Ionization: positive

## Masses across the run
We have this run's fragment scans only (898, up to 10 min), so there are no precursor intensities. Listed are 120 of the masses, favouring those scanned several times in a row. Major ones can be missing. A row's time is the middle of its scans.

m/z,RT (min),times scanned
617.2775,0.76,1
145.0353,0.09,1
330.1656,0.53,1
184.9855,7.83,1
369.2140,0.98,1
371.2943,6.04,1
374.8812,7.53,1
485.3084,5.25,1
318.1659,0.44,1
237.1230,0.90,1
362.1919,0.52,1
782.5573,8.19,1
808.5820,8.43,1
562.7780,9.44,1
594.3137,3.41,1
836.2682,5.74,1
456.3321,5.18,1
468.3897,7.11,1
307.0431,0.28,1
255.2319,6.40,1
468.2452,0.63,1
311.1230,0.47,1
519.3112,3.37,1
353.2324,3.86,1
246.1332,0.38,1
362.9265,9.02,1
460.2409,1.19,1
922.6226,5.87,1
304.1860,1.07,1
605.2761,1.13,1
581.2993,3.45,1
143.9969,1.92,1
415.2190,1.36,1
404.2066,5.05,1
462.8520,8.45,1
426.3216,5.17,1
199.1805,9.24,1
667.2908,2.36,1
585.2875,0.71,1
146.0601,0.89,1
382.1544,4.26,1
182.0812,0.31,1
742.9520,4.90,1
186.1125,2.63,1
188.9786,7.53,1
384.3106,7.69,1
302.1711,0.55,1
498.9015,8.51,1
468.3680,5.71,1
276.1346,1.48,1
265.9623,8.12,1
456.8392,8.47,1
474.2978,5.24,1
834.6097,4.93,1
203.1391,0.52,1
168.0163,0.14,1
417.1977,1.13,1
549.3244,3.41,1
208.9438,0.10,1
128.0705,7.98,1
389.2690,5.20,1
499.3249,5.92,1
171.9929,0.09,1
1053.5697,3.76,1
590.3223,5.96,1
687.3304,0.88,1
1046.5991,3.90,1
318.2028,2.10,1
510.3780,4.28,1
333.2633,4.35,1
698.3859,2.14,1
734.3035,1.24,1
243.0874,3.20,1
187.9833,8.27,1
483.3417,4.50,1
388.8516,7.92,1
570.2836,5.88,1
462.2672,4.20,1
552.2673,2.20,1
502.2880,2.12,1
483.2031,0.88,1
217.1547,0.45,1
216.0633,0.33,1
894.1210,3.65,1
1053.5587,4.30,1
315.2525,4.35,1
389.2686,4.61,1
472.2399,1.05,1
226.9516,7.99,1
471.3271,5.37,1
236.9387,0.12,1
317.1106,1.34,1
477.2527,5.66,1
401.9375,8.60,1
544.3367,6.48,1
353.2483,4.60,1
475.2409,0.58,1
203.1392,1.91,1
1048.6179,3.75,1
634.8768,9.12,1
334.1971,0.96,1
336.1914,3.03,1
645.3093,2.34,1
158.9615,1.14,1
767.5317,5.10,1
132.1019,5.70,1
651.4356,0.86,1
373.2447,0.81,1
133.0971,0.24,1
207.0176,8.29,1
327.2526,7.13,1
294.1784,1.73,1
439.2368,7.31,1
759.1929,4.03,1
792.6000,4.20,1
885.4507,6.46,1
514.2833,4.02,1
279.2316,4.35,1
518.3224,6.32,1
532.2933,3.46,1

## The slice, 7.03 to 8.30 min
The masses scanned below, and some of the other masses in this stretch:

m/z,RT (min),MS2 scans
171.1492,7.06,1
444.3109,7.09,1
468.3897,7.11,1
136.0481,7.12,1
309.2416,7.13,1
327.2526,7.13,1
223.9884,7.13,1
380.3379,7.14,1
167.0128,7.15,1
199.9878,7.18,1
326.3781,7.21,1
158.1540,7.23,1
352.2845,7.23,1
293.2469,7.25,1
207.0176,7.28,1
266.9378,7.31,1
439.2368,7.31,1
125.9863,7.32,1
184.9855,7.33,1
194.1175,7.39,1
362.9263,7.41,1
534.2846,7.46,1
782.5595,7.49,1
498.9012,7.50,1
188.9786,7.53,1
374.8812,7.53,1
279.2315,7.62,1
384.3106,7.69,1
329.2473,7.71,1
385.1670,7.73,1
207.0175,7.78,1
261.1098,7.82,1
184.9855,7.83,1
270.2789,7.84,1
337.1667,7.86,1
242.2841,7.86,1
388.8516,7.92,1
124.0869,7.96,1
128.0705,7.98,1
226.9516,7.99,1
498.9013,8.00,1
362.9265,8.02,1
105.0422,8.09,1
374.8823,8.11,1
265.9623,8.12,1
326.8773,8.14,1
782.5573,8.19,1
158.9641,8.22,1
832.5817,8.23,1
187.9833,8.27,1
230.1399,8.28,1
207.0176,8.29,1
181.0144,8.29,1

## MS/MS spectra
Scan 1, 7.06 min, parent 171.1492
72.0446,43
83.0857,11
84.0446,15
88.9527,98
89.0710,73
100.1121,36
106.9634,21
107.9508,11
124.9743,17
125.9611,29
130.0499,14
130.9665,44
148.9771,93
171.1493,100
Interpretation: Ion C9H19N2O+, likely [M+H]+ of C9H18N2O; structure open. Much of the strong signal is not assigned to this ion.

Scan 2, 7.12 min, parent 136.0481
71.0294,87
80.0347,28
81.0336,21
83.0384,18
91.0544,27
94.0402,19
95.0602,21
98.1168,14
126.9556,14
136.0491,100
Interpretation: Ion formula probably C4H7N3NaO+. Another ion of the same compound would help confirm this.

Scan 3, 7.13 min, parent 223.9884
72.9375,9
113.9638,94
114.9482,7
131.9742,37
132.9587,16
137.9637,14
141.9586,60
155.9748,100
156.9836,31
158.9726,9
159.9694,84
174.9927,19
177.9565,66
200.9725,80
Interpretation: Reads as inorganic or metal-containing ion. (p = 0.80)

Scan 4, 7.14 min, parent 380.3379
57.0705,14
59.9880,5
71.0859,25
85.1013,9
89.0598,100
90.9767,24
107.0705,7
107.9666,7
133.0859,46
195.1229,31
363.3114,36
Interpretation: [M+NH4]+ of C20H42O5; a weak lead is 3,6,9,12-Tetraoxatetracosan-1-ol, CCCCCCCCCCCCOCCOCCOCCOCCO or something close to it. (p = 0.64). Likely class: Organooxygen compounds.
Peak assignments:
  m/z 363.3114 C20H43O5+ loss of NH3
  m/z 195.1229 C8H19O5+
  m/z 107.0705 C4H11O3+
  m/z 85.1013 C6H13+
  m/z 71.0859 C5H11+
  m/z 57.0705 C4H9+

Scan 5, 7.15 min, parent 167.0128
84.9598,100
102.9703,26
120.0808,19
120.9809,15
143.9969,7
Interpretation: Reads as calcium adduct ion (CaC5H7N2O2+). (p = 0.86)

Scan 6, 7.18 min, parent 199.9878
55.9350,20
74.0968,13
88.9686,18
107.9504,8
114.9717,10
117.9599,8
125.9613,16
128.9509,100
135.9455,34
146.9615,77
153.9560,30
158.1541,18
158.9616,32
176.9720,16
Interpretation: Reads as inorganic or metal-containing ion. (p = 0.80)

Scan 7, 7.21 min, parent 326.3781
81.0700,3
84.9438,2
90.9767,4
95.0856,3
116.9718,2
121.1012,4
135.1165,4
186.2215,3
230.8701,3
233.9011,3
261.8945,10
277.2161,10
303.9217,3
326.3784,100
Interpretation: Ion formula probably C22H48N+.

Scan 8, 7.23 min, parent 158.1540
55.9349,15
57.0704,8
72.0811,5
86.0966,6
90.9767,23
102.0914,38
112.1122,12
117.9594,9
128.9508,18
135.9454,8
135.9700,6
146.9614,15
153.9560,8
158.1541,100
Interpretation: Ion C9H20NO+, likely [M+H]+ of C9H19NO; structure open.

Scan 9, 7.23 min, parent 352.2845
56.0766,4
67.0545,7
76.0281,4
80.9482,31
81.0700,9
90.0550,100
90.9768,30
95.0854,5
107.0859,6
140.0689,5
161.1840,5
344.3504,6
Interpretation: Tentatively the lipid FA 18:2 amide of alanine (C21H37NO3, [M+H]+). (p = 0.67).
Peak assignments:
  m/z 107.0859 C8H11+
  m/z 95.0854 C7H11+
  m/z 90.0550 C3H8NO2+
  m/z 81.0700 C6H9+
  m/z 67.0545 C5H7+

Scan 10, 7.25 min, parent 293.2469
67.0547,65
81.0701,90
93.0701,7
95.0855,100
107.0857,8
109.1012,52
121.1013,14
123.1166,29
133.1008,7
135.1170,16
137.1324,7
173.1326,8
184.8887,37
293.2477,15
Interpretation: Tentatively the lipid FA 18:3 methyl ester (C19H32O2, [M+H]+). (p = 0.53).
Peak assignments:
  m/z 293.2477 precursor
  m/z 137.1324 C10H17+
  m/z 135.1170 C10H15+
  m/z 133.1008 C10H13+
  m/z 123.1166 C9H15+
  m/z 121.1013 C9H13+
  m/z 109.1012 C8H13+
  m/z 107.0857 C8H11+
  m/z 95.0855 C7H11+
  m/z 93.0701 C7H9+
  m/z 81.0701 C6H9+
  m/z 67.0547 C5H7+

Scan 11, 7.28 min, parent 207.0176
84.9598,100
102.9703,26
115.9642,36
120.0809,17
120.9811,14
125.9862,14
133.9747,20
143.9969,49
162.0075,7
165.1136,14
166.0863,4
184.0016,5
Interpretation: Reads as inorganic or metal-containing ion. (p = 0.80)

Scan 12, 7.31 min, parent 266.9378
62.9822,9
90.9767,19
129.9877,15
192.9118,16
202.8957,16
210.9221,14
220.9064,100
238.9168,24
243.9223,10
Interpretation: Reads as inorganic or metal-containing ion. (p = 0.80)

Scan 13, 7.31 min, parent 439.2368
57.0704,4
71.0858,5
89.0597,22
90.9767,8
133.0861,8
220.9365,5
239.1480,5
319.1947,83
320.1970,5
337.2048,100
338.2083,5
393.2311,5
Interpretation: Small ions: 133.0861 C6H13O3+, 89.0597 C4H9O2+. Often a marker: 89.0597 (polyethylene glycol unit); isomers are possible.

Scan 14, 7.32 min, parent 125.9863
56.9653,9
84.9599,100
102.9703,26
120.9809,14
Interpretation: Reads as calcium adduct ion (CaC3H4NO2+). (p = 0.65)

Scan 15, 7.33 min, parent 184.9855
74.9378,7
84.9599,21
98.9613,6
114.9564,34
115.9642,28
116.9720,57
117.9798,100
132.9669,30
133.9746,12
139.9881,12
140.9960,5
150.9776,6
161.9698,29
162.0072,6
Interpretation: Reads as inorganic or metal-containing ion. (p = 0.80)

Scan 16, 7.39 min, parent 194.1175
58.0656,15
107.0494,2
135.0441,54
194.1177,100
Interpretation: [M]+ of C11H16NO2; best candidate, uncertain: (4-carboxyphenyl)methyl-trimethylazanium, C[N+](C)(C)Cc1ccc(C(=O)O)cc1. (p = 0.58).
Structure candidates for C11H16NO2 [M]+, most likely first:
  58% (4-carboxyphenyl)methyl-trimethylazanium, C[N+](C)(C)Cc1ccc(C(=O)O)cc1
  6% (3-carboxyphenyl)methyl-trimethylazanium, C[N+](C)(C)Cc1cccc(C(=O)O)c1
  36% not listed
Peak assignments:
  m/z 194.1177 precursor
  m/z 135.0441 C8H7O2+ loss of C3H9N
  m/z 107.0494 C7H7O+ loss of C4H9NO
  m/z 58.0656 C3H8N+

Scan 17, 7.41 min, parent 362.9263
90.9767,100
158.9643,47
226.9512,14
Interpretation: Reads as salt cluster ion. (p = 0.94)

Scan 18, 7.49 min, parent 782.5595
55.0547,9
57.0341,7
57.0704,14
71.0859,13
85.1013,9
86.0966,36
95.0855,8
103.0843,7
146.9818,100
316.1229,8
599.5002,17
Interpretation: Tentatively the lipid PC 34:2 (C42H80NO8P, [M+Na]+). The selected precursor is its M+2 isotope peak. (p = 0.52)

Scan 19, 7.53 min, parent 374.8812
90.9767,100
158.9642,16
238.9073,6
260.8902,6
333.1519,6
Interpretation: Reads as inorganic or metal-containing ion. (p = 0.80)

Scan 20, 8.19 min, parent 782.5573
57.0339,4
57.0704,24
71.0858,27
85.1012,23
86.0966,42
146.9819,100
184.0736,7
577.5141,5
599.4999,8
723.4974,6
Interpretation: Small ions: 86.0966 C5H12N+, 85.1012 C6H13+, 71.0858 C5H11+, 57.0704 C4H9+.

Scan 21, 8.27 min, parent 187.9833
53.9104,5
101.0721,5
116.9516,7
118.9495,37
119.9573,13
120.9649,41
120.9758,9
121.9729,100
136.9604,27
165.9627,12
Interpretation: Reads as inorganic or metal-containing ion. (p = 0.80)

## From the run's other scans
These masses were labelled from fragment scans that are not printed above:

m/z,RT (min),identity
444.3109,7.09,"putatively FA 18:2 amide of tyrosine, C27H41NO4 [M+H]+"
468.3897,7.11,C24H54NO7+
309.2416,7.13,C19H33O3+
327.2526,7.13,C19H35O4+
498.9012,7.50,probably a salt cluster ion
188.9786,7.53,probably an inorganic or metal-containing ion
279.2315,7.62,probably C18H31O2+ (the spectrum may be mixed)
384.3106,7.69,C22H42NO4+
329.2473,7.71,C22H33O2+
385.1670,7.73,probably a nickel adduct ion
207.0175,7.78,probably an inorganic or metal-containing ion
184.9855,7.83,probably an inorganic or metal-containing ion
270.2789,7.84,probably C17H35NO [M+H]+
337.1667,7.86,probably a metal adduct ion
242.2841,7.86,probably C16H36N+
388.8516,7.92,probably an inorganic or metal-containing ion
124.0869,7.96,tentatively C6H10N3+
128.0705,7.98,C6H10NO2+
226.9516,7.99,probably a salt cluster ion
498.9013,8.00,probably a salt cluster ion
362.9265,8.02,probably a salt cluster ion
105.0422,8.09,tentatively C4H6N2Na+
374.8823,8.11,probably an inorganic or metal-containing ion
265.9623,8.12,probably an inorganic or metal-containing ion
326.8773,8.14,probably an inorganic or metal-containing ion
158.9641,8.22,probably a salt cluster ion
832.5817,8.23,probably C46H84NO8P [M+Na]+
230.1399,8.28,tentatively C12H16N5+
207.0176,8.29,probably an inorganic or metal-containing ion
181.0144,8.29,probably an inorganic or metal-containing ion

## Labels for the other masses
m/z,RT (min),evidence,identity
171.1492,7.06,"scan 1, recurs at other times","probably C9H18N2O [M+H]+ (the spectrum may be mixed) (perhaps background, or a peak's tail)"
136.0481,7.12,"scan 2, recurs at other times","tentatively C4H7N3NaO+ (perhaps background, or a peak's tail)"
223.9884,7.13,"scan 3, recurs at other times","probably an inorganic or metal-containing ion (perhaps background, or a peak's tail)"
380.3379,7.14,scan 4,"tentatively 3,6,9,12-Tetraoxatetracosan-1-ol or an isomer, C20H42O5 [M+NH4]+, usually a lab contaminant"
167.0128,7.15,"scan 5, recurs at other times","probably a calcium adduct ion (perhaps background, or a peak's tail)"
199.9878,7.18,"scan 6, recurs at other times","probably an inorganic or metal-containing ion (perhaps background, or a peak's tail)"
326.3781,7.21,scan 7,tentatively C22H48N+
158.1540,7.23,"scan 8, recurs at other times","probably C9H19NO [M+H]+ (perhaps background, or a peak's tail)"
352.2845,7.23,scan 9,"tentatively FA 18:2 amide of alanine, C21H37NO3 [M+H]+"
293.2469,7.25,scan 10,"tentatively FA 18:3 methyl ester, C19H32O2 [M+H]+"
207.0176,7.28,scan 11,probably an inorganic or metal-containing ion
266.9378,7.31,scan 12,probably an inorganic or metal-containing ion
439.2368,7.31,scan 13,no label
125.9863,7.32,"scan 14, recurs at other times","probably a calcium adduct ion (perhaps background, or a peak's tail)"
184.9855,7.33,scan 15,probably an inorganic or metal-containing ion
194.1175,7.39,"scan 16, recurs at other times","tentatively (4-carboxyphenyl)methyl-trimethylazanium, C11H16NO2 [M]+, usually a lab contaminant (perhaps background, or a peak's tail)"
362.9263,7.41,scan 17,probably a salt cluster ion
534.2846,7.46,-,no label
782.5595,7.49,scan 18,perhaps an isotope peak of C42H80NNaO8P+
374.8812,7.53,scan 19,probably an inorganic or metal-containing ion
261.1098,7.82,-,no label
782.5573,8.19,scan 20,no label
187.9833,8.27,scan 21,probably an inorganic or metal-containing ion